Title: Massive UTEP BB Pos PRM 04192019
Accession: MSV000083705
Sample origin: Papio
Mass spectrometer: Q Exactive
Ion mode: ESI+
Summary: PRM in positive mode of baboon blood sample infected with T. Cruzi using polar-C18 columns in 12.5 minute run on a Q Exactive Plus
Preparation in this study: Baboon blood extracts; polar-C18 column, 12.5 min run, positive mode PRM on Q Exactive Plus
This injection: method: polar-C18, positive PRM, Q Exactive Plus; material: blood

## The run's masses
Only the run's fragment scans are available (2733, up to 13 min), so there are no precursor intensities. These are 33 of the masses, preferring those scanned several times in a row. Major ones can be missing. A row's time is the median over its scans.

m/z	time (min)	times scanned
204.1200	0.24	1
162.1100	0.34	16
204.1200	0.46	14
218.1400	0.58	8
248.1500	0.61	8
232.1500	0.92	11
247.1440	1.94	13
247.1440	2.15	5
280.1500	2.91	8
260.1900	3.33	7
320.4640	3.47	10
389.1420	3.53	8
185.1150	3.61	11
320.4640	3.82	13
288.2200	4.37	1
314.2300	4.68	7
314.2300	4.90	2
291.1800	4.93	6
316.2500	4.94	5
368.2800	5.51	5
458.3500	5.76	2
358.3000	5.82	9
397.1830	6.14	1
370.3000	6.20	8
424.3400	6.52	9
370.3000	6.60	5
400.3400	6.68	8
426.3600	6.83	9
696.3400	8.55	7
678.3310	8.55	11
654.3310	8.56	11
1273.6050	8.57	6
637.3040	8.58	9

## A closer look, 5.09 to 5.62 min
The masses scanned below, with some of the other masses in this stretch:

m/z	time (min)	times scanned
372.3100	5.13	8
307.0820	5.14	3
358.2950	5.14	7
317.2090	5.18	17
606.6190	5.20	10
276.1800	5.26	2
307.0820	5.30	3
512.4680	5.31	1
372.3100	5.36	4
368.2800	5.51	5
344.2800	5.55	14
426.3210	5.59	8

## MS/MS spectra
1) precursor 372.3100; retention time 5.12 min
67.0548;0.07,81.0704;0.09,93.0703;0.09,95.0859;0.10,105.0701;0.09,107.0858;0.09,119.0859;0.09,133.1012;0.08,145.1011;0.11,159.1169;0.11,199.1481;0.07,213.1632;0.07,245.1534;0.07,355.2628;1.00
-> The ion is C21H42NO4+. A better scan would help confirm this. Some main peaks are unassigned, so the spectrum may be mixed.

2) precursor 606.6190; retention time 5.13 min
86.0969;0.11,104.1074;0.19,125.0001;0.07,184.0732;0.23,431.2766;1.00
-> Low-mass fragments fit 104.1074 C5H14NO+, 86.0969 C5H12N+.

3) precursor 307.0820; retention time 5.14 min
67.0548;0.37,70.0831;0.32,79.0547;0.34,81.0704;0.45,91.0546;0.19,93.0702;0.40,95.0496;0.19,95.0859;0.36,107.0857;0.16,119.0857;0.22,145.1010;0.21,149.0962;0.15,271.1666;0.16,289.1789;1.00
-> Ion formula probably C15H15O7+. The call may need more than this one scan. (p = 0.58)

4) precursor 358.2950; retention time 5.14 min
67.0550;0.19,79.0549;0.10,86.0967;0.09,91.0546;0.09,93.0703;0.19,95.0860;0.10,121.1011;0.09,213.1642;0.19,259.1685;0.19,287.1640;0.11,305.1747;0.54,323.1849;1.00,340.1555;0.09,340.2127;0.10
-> Ion formula probably C20H40NO4+. A better scan would help confirm this. Some main peaks are unassigned, so the spectrum may be mixed.

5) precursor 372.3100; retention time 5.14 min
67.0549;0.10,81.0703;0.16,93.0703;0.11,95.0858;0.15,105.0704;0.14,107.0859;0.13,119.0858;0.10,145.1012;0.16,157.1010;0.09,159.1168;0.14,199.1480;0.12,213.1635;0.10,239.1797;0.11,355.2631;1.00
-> The ion is C21H42NO4+. A better scan would help confirm this. Some main peaks are unassigned, so the spectrum may be mixed.

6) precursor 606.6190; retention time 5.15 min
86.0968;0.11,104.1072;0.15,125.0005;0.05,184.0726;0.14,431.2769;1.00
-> Low-mass fragments fit 104.1072 C5H14NO+, 86.0968 C5H12N+.

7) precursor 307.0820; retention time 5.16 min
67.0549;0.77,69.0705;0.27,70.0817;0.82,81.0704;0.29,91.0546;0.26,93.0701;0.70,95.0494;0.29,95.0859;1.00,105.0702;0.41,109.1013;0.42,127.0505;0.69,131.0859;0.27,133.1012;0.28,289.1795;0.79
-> Ion formula probably C15H15O7+. The call may need more than this one scan. (p = 0.72)

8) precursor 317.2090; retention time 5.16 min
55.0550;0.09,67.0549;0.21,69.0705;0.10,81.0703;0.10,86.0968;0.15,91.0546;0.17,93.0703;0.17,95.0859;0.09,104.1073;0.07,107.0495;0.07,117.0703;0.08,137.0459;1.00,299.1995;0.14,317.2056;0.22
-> Neutral losses: H2O to 299.1995. Low-mass fragments fit 93.0703 C7H9+, 91.0546 C7H7+, 86.0968 C5H12N+, 69.0705 C5H9+, 67.0549 C5H7+.

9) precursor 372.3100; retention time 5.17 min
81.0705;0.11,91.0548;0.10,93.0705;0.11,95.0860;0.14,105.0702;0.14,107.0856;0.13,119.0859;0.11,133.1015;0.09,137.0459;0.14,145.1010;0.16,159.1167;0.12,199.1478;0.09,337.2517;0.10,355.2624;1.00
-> The ion is C21H42NO4+. A better scan would help confirm this.

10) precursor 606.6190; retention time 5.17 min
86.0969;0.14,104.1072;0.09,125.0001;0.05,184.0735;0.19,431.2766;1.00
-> Low-mass fragments fit 104.1072 C5H14NO+, 86.0969 C5H12N+.

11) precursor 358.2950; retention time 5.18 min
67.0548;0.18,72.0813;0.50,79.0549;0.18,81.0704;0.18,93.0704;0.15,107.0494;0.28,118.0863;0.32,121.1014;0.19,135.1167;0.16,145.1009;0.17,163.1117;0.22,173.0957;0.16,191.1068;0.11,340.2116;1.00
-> The ion is C20H40NO4+. A better scan would help confirm this. (p = 0.90)

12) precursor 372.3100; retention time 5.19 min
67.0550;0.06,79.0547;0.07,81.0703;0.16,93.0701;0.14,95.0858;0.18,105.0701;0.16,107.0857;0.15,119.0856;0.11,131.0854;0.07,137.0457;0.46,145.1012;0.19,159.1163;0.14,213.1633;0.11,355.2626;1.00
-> The ion is C21H42NO4+. A better scan would help confirm this.

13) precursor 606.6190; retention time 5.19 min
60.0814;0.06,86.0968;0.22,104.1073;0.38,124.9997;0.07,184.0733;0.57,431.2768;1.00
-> Low-mass fragments fit 104.1073 C5H14NO+, 86.0968 C5H12N+, 60.0814 C3H10N+.

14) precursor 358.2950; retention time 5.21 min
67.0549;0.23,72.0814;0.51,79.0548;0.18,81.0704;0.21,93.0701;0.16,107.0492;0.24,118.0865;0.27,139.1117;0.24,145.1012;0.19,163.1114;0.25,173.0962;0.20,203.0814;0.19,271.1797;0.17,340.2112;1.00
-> The ion is C20H40NO4+. A better scan would help confirm this. (p = 0.91)

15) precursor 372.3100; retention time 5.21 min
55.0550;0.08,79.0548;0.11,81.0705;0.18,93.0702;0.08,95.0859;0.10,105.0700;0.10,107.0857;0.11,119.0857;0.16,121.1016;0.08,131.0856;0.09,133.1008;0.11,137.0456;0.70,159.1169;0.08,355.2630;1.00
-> The ion is C21H42NO4+. A better scan would help confirm this. Some main peaks are unassigned, so the spectrum may be mixed.

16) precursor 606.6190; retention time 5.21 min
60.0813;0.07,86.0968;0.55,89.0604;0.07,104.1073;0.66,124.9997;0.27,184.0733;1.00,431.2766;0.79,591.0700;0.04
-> Low-mass fragments fit 104.1073 C5H14NO+, 89.0604 C4H9O2+, 86.0968 C5H12N+, 60.0813 C3H10N+.

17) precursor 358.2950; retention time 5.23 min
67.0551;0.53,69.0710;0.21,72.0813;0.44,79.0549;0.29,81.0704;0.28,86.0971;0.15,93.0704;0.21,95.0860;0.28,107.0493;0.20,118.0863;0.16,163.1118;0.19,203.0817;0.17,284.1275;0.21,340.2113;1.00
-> Assigned ions: 79.0549 C6H7+, 67.0551 C5H7+. Ion formula probably C20H40NO4+. (p = 0.51)

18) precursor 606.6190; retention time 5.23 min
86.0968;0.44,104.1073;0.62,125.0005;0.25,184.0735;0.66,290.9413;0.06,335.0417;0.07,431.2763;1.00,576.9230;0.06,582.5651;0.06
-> Low-mass fragments fit 104.1073 C5H14NO+, 86.0968 C5H12N+.

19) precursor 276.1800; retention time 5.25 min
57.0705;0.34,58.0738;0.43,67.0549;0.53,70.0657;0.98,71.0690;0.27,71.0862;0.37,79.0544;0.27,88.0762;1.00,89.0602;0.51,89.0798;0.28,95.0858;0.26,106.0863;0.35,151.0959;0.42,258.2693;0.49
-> The ion is C13H26NO5+. A better scan would help confirm this. (p = 0.94)

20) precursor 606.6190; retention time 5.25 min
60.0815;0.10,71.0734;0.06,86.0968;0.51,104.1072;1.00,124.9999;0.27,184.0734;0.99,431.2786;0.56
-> Low-mass fragments fit 104.1072 C5H14NO+, 86.0968 C5H12N+, 60.0815 C3H10N+.

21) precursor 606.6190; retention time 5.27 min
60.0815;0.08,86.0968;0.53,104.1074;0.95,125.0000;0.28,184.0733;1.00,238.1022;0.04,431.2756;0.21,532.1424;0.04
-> Low-mass fragments fit 104.1074 C5H14NO+, 86.0968 C5H12N+, 60.0815 C3H10N+.

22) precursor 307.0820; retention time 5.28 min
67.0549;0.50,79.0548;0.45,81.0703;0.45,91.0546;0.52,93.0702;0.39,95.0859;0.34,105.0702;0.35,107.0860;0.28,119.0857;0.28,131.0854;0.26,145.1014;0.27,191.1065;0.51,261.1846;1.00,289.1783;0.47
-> Low-mass fragments fit 93.0702 C7H9+, 91.0546 C7H7+, 81.0703 C6H9+, 79.0548 C6H7+, 67.0549 C5H7+.

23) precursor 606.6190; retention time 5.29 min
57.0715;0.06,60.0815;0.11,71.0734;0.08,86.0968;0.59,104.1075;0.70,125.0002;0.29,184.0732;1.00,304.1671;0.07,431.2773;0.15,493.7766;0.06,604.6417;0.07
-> Low-mass fragments fit 104.1075 C5H14NO+, 86.0968 C5H12N+, 60.0815 C3H10N+.

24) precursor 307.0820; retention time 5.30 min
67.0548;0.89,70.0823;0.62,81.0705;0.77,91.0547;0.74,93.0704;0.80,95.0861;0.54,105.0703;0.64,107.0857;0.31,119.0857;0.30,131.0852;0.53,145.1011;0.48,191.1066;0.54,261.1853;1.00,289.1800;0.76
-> Ion formula probably C15H15O7+. The call may need more than this one scan. (p = 0.60)

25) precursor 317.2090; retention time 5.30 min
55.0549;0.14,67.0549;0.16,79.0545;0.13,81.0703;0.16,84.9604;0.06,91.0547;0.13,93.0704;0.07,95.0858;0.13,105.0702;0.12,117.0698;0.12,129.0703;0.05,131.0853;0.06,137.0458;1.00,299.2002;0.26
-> Neutral losses: H2O to 299.2002. The ion is C20H29O3+. A better scan would help confirm this. (p = 0.98).
Candidates, with the chance of each:
  prostaglandin J2, CCCCCC(O)C=CC1=C(C=CCCCCC(=O)O)CCC1=O as [M+H-H2O]+ 0.12
  Prostaglandin E2, CCCCCC(O)C=CC1C(O)CC(=O)C1CC=CCCCC(=O)O as [M+H-2H2O]+ 0.06
  CCCCCC=CC=C1C(=O)CC(O)C1CC=CCCCC(=O)O as [M+H-H2O]+ 0.05
  none of these 0.77

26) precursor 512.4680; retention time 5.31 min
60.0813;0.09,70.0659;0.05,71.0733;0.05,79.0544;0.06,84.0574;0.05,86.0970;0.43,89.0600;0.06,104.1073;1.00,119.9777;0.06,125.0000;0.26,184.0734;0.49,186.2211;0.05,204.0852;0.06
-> Low-mass fragments fit 104.1073 C5H14NO+, 89.0600 C4H9O2+, 86.0970 C5H12N+, 79.0544 C6H7+, 60.0813 C3H10N+.

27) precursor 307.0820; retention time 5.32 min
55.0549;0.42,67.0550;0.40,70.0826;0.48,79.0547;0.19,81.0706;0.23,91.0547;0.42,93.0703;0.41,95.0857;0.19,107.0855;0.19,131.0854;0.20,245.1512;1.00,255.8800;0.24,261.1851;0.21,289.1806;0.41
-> Ion formula probably C16H11N4O3+. The call may need more than this one scan.

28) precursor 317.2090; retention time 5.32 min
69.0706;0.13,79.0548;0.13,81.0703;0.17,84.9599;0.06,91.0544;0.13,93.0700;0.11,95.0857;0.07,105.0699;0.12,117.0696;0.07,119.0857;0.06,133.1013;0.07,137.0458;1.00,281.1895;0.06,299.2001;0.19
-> Neutral losses: H2O to 299.2001. The ion is C20H29O3+. A better scan would help confirm this.

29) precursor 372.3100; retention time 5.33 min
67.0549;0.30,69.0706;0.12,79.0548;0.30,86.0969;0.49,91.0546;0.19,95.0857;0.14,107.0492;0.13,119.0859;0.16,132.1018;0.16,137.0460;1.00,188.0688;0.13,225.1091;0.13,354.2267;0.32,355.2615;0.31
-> The ion is C21H42NO4+. A better scan would help confirm this. (p = 0.91)

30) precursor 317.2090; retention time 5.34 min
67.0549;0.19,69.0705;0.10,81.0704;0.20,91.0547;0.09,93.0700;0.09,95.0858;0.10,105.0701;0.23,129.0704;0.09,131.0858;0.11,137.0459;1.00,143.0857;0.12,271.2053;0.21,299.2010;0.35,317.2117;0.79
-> Neutral losses: H2O to 299.2010, CH2O2 to 271.2053. Ion C20H29O3+, likely [M+H]+ of C20H28O3; structure open. A better scan would help confirm this. (p = 0.74)

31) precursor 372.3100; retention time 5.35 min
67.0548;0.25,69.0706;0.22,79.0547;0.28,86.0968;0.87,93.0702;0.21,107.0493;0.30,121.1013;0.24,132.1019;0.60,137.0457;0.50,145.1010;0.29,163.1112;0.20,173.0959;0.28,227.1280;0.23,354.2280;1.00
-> Ion formula probably C21H42NO4+. A better scan would help confirm this. (p = 0.78)

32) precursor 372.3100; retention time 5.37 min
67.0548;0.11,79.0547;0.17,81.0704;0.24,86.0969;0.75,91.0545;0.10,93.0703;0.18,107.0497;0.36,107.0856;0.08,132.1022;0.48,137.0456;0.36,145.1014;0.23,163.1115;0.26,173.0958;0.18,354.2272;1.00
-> Ion formula probably C21H42NO4+. A better scan would help confirm this. (p = 0.82)

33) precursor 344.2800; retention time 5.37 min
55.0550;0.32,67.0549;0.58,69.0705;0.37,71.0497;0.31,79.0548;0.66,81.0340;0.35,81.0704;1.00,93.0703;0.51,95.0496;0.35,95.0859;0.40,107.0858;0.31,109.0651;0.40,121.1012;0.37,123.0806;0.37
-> Assigned ions: 81.0704 C6H9+, 79.0548 C6H7+, 67.0549 C5H7+. Ion formula probably C19H38NO4+. (p = 0.83)

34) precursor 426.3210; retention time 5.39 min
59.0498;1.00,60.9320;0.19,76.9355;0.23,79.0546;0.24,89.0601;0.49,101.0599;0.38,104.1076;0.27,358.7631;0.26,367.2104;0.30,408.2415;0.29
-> Fragment formulas: 104.1076 C5H14NO+, 101.0599 C5H9O2+, 79.0546 C6H7+, 59.0498 C3H7O+. Ion formula probably C24H44NO5+. (p = 0.85).
Candidates for C24H40O5 [M+NH4]+, with the chance of each:
  Muricholic acid, CC(CCC(=O)O)C1CCC2C3C(O)C(O)C4CC(O)CCC4(C)C3CCC12C 0.11
  none of these 0.89

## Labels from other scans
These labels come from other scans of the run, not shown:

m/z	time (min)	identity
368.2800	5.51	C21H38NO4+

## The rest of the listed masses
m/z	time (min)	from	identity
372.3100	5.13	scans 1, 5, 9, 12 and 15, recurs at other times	probably C21H42NO4+ (the spectrum may be mixed) (perhaps background, or a peak's tail)
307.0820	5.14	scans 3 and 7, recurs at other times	tentatively C15H15O7+ (perhaps background, or a peak's tail)
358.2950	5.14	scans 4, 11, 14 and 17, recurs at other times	tentatively C20H40NO4+ (the spectrum may be mixed) (perhaps background, or a peak's tail)
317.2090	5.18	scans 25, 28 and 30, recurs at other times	probably C20H28O3 [M+H]+ (perhaps background, or a peak's tail)
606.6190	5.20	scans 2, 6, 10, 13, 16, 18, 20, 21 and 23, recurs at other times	unassigned (perhaps background, or a peak's tail)
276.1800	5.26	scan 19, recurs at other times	probably C13H26NO5+ (perhaps background, or a peak's tail)
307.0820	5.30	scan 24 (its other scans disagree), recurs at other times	tentatively C15H15O7+ (perhaps background, or a peak's tail)
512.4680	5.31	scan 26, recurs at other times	unassigned (perhaps background, or a peak's tail)
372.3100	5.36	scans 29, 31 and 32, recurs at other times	probably C21H42NO4+ (perhaps background, or a peak's tail)
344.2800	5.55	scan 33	tentatively C19H38NO4+
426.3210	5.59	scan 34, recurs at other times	tentatively C24H44NO5+ (perhaps background, or a peak's tail)